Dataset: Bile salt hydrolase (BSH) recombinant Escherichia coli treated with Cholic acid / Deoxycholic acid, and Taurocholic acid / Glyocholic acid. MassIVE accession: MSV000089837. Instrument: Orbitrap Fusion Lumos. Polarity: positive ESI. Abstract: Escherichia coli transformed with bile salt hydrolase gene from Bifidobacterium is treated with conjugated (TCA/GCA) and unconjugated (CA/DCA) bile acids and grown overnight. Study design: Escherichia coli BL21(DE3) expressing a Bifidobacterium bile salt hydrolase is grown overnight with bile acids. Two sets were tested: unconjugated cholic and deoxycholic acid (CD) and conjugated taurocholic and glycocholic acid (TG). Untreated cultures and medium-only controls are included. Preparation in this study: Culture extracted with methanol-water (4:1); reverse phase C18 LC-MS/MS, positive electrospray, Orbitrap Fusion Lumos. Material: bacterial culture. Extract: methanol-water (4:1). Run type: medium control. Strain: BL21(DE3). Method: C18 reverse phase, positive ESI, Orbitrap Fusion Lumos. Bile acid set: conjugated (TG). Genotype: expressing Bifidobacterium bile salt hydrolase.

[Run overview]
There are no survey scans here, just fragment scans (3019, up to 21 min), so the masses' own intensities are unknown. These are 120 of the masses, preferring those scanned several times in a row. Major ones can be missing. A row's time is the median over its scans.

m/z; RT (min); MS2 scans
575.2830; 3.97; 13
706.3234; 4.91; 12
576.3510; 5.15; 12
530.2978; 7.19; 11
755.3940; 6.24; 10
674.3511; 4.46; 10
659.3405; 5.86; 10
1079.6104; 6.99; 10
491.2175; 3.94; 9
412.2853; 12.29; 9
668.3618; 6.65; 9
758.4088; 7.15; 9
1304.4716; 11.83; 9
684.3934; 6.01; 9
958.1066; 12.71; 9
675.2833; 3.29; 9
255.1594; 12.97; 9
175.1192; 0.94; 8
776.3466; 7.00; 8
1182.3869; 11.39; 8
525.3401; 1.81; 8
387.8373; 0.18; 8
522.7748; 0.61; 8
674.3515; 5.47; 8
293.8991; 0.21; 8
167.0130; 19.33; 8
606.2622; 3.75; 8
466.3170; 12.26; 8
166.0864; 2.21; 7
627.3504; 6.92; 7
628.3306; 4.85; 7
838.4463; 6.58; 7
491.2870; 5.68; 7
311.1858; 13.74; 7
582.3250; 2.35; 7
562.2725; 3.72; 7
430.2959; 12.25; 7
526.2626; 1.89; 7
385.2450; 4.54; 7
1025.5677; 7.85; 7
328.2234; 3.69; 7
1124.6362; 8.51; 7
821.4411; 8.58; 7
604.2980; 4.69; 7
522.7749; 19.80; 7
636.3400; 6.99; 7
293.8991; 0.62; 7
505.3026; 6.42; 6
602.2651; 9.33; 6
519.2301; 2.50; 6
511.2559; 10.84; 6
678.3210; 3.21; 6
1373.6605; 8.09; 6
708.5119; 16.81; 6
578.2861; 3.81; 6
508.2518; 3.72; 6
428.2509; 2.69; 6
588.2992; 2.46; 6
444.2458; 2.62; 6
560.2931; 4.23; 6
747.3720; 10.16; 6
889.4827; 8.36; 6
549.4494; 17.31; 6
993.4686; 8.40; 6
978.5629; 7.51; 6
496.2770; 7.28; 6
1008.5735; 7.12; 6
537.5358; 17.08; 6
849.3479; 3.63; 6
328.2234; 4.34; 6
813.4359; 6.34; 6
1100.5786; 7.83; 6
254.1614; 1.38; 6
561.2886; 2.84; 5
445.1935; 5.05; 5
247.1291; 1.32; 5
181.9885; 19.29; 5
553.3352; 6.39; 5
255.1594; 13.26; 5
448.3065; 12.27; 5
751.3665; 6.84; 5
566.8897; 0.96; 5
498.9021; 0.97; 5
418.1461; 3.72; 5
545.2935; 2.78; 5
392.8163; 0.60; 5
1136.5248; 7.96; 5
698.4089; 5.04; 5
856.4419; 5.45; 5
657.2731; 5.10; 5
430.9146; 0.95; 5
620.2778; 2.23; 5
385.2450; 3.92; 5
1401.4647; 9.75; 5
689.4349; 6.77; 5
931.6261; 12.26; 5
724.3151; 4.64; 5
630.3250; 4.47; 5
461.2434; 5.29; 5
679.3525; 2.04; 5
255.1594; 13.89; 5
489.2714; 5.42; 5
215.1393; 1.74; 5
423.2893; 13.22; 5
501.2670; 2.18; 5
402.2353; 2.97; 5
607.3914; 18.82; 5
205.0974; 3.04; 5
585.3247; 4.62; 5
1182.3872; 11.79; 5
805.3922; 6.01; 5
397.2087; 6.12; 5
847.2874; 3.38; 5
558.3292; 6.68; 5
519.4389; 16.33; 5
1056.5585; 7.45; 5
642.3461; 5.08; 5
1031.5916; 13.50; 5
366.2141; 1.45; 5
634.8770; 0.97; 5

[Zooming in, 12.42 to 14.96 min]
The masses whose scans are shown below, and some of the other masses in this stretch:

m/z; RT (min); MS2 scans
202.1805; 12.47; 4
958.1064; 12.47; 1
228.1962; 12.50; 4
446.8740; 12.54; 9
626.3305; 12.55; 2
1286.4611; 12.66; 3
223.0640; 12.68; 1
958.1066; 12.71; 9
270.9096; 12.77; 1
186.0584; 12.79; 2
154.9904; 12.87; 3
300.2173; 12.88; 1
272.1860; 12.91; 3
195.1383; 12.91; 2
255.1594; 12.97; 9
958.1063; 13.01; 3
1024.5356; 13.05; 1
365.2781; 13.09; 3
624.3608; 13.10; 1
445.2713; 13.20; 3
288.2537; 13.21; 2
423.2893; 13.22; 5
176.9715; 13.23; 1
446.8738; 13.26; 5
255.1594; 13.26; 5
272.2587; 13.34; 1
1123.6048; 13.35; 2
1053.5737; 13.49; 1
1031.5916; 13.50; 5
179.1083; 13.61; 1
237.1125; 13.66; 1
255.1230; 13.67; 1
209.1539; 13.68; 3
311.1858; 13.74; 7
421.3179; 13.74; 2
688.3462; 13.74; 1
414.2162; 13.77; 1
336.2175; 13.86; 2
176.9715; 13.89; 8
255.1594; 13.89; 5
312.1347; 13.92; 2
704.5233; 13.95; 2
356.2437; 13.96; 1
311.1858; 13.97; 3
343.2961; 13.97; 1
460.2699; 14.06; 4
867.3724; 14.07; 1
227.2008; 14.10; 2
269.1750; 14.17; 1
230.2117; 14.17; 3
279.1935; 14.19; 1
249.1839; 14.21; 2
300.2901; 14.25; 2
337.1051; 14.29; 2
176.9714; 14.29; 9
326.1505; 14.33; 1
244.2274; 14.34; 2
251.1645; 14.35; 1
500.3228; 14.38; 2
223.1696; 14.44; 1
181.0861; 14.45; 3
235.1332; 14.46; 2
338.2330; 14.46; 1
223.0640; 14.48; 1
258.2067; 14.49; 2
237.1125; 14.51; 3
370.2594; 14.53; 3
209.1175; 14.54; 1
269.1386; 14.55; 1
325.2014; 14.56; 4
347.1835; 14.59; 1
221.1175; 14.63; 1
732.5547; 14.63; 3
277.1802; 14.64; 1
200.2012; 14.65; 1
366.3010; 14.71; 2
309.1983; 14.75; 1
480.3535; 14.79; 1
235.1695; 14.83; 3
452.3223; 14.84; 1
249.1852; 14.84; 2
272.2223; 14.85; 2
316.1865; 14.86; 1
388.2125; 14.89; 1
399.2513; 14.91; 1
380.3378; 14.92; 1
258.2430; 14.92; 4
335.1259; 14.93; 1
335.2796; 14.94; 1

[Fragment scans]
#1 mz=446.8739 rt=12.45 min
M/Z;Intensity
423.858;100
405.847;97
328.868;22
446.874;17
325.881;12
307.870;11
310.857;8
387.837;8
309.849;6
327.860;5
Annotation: Likely inorganic or metal-containing ion. Confidence 0.80.

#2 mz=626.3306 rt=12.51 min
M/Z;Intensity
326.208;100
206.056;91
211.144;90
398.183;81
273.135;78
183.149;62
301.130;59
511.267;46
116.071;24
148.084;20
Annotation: C31H44N7O7+; most likely C31H43N7O7 as [M+H]+. No structure assigned. Confidence 0.86.
Assigned peaks: 511.267 = C26H35N6O5+ loss of C5H9NO2; 398.183 = C20H24N5O4+; 301.130 = C15H17N4O3+; 273.135 = C14H17N4O2+; 211.144 = C11H19N2O2+; 206.056 = C9H8N3O3+; 183.149 = C10H19N2O+; 116.071 = C5H10NO2+

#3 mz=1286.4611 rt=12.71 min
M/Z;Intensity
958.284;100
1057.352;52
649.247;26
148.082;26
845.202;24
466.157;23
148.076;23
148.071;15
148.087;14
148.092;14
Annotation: No confident formula. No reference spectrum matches.

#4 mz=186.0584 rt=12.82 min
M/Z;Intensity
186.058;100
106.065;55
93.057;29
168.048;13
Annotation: C8H12NO2S+; most likely C8H11NO2S as [M+H]+. No structure assigned. Confidence 0.80. Likely class: Pyridines and derivatives.
Assigned peaks: 186.058 = precursor; 168.048 = C8H10NOS+ loss of H2O; 106.065 = C7H8N+ loss of CH4O2S; 93.057 = C6H7N+•

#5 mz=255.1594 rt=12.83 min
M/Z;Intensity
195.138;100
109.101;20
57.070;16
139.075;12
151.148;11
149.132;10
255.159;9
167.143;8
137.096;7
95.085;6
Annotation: The ion is C14H23O4+. Confidence 0.99.
Assigned peaks: 255.159 = precursor; 195.138 = C12H19O2+ loss of C2H4O2; 167.143 = C11H19O+ loss of C3H4O3; 151.148 = C11H19+ loss of C3H4O4; 149.132 = C11H17+ loss of C3H6O4; 139.075 = C8H11O2+ loss of C6H12O2; 137.096 = C9H13O+ loss of C5H10O3; 109.101 = C8H13+ loss of C6H10O4; 95.085 = C7H11+ loss of C7H12O4; 57.070 = C4H9+ loss of C10H14O4

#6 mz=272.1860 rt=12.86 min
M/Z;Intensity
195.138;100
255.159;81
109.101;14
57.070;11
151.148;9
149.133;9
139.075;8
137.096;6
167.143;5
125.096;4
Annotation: The ion is C14H26NO4+. Confidence 1.00.
Assigned peaks: 255.159 = C14H23O4+ loss of NH3; 195.138 = C12H19O2+ loss of C2H7NO2; 167.143 = C11H19O+ loss of C3H7NO3; 151.148 = C11H19+ loss of C3H7NO4; 149.133 = C11H17+ loss of C3H9NO4; 139.075 = C8H11O2+ loss of C6H15NO2; 137.096 = C9H13O+ loss of C5H13NO3; 125.096 = C8H13O+ loss of C6H13NO3; 109.101 = C8H13+ loss of C6H13NO4; 57.070 = C4H9+

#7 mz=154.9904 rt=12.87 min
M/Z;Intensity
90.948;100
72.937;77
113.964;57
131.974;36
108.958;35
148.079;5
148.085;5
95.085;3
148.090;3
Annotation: Likely inorganic or metal-containing ion. Confidence 0.80.

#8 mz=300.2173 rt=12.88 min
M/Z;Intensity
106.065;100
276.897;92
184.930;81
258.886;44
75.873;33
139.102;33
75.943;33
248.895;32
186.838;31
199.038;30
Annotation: Tentative composition C16H30NO4+.

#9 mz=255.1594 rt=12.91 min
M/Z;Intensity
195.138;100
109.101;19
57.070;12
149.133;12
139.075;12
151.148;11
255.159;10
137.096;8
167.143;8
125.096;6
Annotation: The ion is C14H23O4+. Confidence 0.99.
Assigned peaks: 255.159 = precursor; 195.138 = C12H19O2+ loss of C2H4O2; 167.143 = C11H19O+ loss of C3H4O3; 151.148 = C11H19+ loss of C3H4O4; 149.133 = C11H17+ loss of C3H6O4; 139.075 = C8H11O2+ loss of C6H12O2; 137.096 = C9H13O+ loss of C5H10O3; 125.096 = C8H13O+ loss of C6H10O3; 109.101 = C8H13+ loss of C6H10O4; 57.070 = C4H9+ loss of C10H14O4

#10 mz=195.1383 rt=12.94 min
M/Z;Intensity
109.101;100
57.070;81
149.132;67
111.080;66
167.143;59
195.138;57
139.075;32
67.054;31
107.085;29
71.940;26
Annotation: The ion is C12H19O2+. Confidence 1.00.
Assigned peaks: 195.138 = precursor; 167.143 = C11H19O+ loss of CO; 149.132 = C11H17+ loss of CH2O2; 139.075 = C8H11O2+ loss of C4H8; 111.080 = C7H11O+ loss of C5H8O; 109.101 = C8H13+ loss of C4H6O2; 107.085 = C8H11+ loss of C4H8O2; 67.054 = C5H7+ loss of C7H12O2; 57.070 = C4H9+ loss of C8H10O2

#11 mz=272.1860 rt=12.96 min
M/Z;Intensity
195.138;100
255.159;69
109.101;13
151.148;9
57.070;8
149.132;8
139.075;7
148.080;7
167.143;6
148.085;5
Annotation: The ion is C14H26NO4+. Confidence 1.00.
Assigned peaks: 255.159 = C14H23O4+ loss of NH3; 195.138 = C12H19O2+ loss of C2H7NO2; 167.143 = C11H19O+ loss of C3H7NO3; 151.148 = C11H19+ loss of C3H7NO4; 149.132 = C11H17+ loss of C3H9NO4; 139.075 = C8H11O2+ loss of C6H15NO2; 109.101 = C8H13+ loss of C6H13NO4; 57.070 = C4H9+

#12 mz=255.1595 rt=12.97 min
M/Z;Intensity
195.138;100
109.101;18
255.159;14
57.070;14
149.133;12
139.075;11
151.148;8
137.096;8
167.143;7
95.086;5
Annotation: The ion is C14H23O4+. Confidence 0.99.
Assigned peaks: 255.159 = precursor; 195.138 = C12H19O2+ loss of C2H4O2; 167.143 = C11H19O+ loss of C3H4O3; 151.148 = C11H19+ loss of C3H4O4; 149.133 = C11H17+ loss of C3H6O4; 139.075 = C8H11O2+ loss of C6H12O2; 137.096 = C9H13O+ loss of C5H10O3; 109.101 = C8H13+ loss of C6H10O4; 95.086 = C7H11+ loss of C7H12O4; 57.070 = C4H9+ loss of C10H14O4

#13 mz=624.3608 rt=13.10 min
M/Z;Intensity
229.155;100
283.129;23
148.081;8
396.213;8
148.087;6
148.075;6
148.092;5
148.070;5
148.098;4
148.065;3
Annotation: No confident formula. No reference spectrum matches.

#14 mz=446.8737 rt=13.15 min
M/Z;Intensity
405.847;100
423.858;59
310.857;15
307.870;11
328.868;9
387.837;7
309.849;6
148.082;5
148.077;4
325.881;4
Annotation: Likely inorganic or metal-containing ion. Confidence 0.80.

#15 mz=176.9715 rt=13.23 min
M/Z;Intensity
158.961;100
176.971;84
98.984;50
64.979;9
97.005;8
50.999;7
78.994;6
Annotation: Tentatively Medronic acid, O=P(O)(O)CP(=O)(O)O (CH6O6P2, [M+H]+). Confidence 0.65. Likely class: Organic phosphonic acids and derivatives.
Ranked candidates for CH6O6P2 [M+H]+: Medronic acid, O=P(O)(O)CP(=O)(O)O: 65%; not listed: 35%
Assigned peaks: 176.971 = precursor; 158.961 = CH5O5P2+ loss of H2O; 97.005 = CH6O3P+ loss of HPO3

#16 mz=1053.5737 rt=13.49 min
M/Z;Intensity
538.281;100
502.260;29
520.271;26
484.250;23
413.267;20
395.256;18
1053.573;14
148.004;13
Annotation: The ion is C52H90N2NaO14S2+. Much of the strong signal is not assigned to this ion.

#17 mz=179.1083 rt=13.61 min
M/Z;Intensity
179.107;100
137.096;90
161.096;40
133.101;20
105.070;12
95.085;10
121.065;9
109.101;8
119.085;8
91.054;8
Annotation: Fragments with one fitting formula: 137.096 C9H13O+, 133.101 C10H13+, 121.065 C8H9O+, 119.085 C9H11+, 109.101 C8H13+, 105.070 C8H9+, 95.085 C7H11+, 91.054 C7H7+. No confident formula. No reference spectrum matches.

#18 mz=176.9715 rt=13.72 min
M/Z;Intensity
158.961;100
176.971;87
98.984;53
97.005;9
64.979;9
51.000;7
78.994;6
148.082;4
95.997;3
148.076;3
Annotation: Tentatively Medronic acid, O=P(O)(O)CP(=O)(O)O (CH6O6P2, [M+H]+). Confidence 0.64.
Ranked candidates for CH6O6P2 [M+H]+: Medronic acid, O=P(O)(O)CP(=O)(O)O: 64%; not listed: 36%
Assigned peaks: 176.971 = precursor; 158.961 = CH5O5P2+ loss of H2O; 97.005 = CH6O3P+ loss of HPO3

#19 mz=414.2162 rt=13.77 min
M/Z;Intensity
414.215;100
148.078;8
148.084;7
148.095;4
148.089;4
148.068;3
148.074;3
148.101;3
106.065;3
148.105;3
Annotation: Fragments with one fitting formula: 106.065 C7H8N+. No confident formula. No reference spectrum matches.

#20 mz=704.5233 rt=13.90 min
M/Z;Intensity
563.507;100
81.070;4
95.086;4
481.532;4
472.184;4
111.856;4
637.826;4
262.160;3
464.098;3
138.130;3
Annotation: The ion is C38H75NO8P+.

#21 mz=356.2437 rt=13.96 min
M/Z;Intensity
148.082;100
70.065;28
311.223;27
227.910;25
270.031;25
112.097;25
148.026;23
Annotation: Tentative composition C19H34NO5+. A better scan would help confirm this.

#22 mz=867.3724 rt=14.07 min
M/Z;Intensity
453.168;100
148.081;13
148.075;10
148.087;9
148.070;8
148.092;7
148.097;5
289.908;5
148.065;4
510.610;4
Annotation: No confident formula. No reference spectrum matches.

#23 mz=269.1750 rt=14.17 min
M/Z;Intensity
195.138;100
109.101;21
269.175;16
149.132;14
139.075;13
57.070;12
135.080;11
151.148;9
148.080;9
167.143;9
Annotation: C15H25O4+; most likely C15H24O4 as [M+H]+. No structure assigned. Confidence 0.89.
Assigned peaks: 269.175 = precursor; 195.138 = C12H19O2+ loss of C3H6O2; 167.143 = C11H19O+ loss of C4H6O3; 151.148 = C11H19+ loss of C4H6O4; 149.132 = C11H17+ loss of C4H8O4; 139.075 = C8H11O2+ loss of C7H14O2; 135.080 = C9H11O+ loss of C6H14O3; 109.101 = C8H13+ loss of C7H12O4; 57.070 = C4H9+

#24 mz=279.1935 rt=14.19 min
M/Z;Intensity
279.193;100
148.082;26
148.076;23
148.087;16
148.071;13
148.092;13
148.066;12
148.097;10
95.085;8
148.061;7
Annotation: Fragments with one fitting formula: 95.085 C7H11+. No confident formula. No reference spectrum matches.

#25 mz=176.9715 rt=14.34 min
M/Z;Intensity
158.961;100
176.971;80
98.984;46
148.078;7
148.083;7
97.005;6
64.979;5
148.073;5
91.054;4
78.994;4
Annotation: Tentatively Medronic acid, O=P(O)(O)CP(=O)(O)O (CH6O6P2, [M+H]+). The call may need more than this one scan. Confidence 0.55.
Ranked candidates for CH6O6P2 [M+H]+: Medronic acid, O=P(O)(O)CP(=O)(O)O: 55%; not listed: 45%
Assigned peaks: 176.971 = precursor; 158.961 = CH5O5P2+ loss of H2O; 97.005 = CH6O3P+ loss of HPO3

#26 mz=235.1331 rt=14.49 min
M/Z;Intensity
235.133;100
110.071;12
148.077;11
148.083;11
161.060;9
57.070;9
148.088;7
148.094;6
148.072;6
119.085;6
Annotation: Fragments with one fitting formula: 119.085 C9H11+, 57.070 C4H9+. No confident formula. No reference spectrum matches.

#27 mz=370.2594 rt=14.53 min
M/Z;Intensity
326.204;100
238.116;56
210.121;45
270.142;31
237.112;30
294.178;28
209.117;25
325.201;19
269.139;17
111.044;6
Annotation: Losses from the precursor: C2H7N to 325.201. Fragments with one fitting formula: 111.044 C6H7O2+. No confident formula. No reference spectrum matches.

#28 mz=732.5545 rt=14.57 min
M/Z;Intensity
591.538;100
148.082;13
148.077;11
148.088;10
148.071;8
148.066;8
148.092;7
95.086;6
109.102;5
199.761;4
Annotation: The ion is C40H79NO8P+. A better scan would help confirm this.

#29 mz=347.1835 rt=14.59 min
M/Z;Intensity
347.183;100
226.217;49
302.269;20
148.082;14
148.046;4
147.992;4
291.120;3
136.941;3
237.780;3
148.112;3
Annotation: Tentative composition C18H28NaO5+. This ion alone may not settle the call.

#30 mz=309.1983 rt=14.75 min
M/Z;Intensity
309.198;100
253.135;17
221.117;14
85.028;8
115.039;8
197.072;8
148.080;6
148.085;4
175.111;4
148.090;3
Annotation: Losses from the precursor: C4H8 to 253.135. Fragments with one fitting formula: 85.028 C4H5O2+. No confident formula. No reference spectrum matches.

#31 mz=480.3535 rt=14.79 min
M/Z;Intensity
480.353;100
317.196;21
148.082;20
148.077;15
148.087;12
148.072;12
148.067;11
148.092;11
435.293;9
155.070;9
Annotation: Fragments with one fitting formula: 155.070 C8H11O3+. No confident formula. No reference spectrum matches.

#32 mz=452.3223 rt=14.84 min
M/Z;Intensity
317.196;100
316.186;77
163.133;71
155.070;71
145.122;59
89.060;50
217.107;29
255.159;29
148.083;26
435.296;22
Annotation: Tentative composition C22H46NO8+. Confidence 0.73.
Assigned peaks: 435.296 = C22H43O8+ loss of NH3; 217.107 = C10H17O5+; 163.133 = C8H19O3+; 155.070 = C8H11O3+; 145.122 = C8H17O2+; 89.060 = C4H9O2+

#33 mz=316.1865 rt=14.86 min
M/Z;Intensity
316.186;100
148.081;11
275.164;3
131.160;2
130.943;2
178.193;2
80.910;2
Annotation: No confident formula. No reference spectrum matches.

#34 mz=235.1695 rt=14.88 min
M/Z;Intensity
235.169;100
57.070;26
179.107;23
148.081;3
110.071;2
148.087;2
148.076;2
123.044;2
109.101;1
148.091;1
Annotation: [M+H]+ of C15H22O2, probably 3,5-Ditert-butyl-4-hydroxybenzaldehyde, CC(C)(C)c1cc(C=O)cc(C(C)(C)C)c1O. Confidence 0.84.
Ranked candidates for C15H22O2 [M+H]+: 3,5-Ditert-butyl-4-hydroxybenzaldehyde, CC(C)(C)c1cc(C=O)cc(C(C)(C)C)c1O: 84%; 3,5-Di-tert-butylsalicylaldehyde, CC(C)(C)c1cc(C=O)c(O)c(C(C)(C)C)c1: 6%; not listed: 10%
Assigned peaks: 235.169 = precursor; 179.107 = C11H15O2+ from *c1cc(C=O)cc(C(C)(C)C)c1O; 123.044 = C7H7O2+ loss of C8H16; 109.101 = C8H13+ loss of C7H10O2; 57.070 = C4H9+ from *C(C)(C)C

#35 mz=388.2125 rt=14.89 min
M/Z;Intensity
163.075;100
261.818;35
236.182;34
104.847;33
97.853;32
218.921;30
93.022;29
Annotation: Tentative composition C22H30NO5+. A better scan would help confirm this. Much of the strong signal is not assigned to this ion.

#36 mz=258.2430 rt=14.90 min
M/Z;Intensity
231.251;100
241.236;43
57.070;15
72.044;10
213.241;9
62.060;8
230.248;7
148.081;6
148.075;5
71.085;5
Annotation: Tentative composition C15H32NO2+. Much of the strong signal is not assigned to this ion.

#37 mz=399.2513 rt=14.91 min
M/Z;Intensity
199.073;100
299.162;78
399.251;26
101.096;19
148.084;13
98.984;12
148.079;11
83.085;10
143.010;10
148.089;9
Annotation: [M+H]+ of C18H39O7P, probably Tri(butoxyethyl)phosphate, CCCCOCCOP(=O)(OCCOCCCC)OCCOCCCC. Confidence 0.87.
Ranked candidates for C18H39O7P [M+H]+: Tri(butoxyethyl)phosphate, CCCCOCCOP(=O)(OCCOCCCC)OCCOCCCC: 87%; not listed: 13%
Assigned peaks: 399.251 = precursor; 299.162 = C12H28O6P+ from *OP(=O)(OCCOCCCC)OCCOCCCC; 199.073 = C6H16O5P+; 143.010 = C2H8O5P+; 101.096 = C6H13O+ from *CCOCCCC; 98.984 = H4O4P+; 83.085 = C6H11+

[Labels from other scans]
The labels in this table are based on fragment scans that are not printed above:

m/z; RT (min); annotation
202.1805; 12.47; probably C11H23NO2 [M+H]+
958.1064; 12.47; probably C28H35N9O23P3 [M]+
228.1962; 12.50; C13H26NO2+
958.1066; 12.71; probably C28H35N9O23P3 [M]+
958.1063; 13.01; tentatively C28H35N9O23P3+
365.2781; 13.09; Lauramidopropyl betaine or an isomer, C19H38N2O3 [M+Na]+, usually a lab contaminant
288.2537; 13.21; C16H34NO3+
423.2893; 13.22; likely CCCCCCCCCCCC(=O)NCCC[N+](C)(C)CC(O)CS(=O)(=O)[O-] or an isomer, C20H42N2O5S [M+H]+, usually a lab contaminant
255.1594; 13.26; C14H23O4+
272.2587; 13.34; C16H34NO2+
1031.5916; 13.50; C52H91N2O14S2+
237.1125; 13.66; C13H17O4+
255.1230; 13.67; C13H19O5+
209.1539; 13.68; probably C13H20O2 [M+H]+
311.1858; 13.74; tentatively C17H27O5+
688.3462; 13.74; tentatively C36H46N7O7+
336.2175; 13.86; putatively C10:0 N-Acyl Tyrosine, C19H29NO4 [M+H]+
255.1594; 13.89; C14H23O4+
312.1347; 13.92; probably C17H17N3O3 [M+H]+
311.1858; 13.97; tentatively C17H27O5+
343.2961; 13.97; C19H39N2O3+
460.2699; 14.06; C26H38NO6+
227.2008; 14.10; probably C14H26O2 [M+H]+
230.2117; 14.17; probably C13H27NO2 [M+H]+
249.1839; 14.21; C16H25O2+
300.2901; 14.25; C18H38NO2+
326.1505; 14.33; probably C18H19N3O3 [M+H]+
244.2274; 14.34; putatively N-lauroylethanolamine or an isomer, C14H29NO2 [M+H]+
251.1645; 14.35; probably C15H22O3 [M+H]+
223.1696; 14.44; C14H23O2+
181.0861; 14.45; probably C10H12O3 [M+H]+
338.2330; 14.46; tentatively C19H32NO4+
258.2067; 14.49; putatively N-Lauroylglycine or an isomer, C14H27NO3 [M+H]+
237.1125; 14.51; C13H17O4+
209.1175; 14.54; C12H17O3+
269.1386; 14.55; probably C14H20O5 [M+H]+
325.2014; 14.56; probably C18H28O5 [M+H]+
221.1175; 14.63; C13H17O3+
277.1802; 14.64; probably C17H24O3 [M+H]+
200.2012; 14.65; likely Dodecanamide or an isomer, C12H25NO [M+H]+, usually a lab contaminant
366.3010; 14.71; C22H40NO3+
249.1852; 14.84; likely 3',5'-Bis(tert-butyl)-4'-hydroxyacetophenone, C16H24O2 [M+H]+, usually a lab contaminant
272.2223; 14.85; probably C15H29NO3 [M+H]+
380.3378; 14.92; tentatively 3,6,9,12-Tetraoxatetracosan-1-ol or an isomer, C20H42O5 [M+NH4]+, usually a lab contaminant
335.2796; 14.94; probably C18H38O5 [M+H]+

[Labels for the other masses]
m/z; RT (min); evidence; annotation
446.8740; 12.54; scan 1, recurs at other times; probably an inorganic or metal-containing ion (perhaps background, or a peak's tail)
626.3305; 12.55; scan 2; probably C31H43N7O7 [M+H]+
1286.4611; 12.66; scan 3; unassigned
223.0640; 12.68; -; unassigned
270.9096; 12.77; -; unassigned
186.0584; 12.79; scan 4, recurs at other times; probably C8H11NO2S [M+H]+ (perhaps background, or a peak's tail)
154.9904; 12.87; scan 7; probably an inorganic or metal-containing ion
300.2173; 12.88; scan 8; tentatively C16H30NO4+
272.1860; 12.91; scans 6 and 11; C14H26NO4+
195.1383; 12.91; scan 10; C12H19O2+
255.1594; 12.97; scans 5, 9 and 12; C14H23O4+
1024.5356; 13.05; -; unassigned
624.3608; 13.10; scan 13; unassigned
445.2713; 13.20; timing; probably [M+Na]+ of the molecule that gives 423.2893 (C20H42N2O5S), usually a lab contaminant
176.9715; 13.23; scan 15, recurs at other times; tentatively Medronic acid, CH6O6P2 [M+H]+ (perhaps background, or a peak's tail)
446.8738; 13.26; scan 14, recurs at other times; probably an inorganic or metal-containing ion (perhaps background, or a peak's tail)
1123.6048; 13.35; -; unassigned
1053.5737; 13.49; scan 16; probably C52H90N2NaO14S2+ (the spectrum may be mixed)
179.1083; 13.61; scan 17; unassigned
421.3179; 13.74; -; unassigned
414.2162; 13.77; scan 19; unassigned
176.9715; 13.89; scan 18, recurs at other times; tentatively Medronic acid, CH6O6P2 [M+H]+ (perhaps background, or a peak's tail)
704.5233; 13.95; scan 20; probably C38H75NO8P+
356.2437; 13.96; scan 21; tentatively C19H34NO5+
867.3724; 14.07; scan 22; unassigned
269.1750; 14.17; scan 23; probably C15H24O4 [M+H]+
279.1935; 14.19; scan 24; unassigned
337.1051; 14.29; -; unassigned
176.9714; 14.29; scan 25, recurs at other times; tentatively Medronic acid, CH6O6P2 [M+H]+ (perhaps background, or a peak's tail)
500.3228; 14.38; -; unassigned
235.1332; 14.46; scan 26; unassigned
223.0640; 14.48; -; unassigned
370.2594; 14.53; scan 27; unassigned
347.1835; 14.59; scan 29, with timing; probably [M+Na]+ of the molecule that gives 325.2014 (C18H28O5)
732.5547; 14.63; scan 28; probably C40H79NO8P+
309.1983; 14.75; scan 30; unassigned
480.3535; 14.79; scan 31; unassigned
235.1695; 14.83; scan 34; likely 3,5-Ditert-butyl-4-hydroxybenzaldehyde, C15H22O2 [M+H]+, usually a lab contaminant
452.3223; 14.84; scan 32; tentatively C22H46NO8+
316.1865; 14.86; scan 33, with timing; probably [M+2Na-H]+ of the molecule that gives 272.2223 (C15H29NO3)
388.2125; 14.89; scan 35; tentatively C22H30NO5+ (the spectrum may be mixed)
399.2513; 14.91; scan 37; likely Tri(butoxyethyl)phosphate, C18H39O7P [M+H]+, usually a lab contaminant
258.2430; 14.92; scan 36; tentatively C15H32NO2+ (the spectrum may be mixed)
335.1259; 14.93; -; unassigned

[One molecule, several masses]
- At 13.22 min, 2 masses probably come from one molecule, likely CCCCCCCCCCCC(=O)NCCC[N+](C)(C)CC(O)CS(=O)(=O)[O-] or an isomer (C20H42N2O5S), usually a lab contaminant: 423.2893 [M+H]+ and 445.2713 [M+Na]+.
- At 14.56 min, 2 masses probably come from one molecule, C18H28O5: 325.2014 [M+H]+ and 347.1835 [M+Na]+.
- At 14.85 min, 2 masses probably come from one molecule, C15H29NO3: 272.2223 [M+H]+ and 316.1865 [M+2Na-H]+.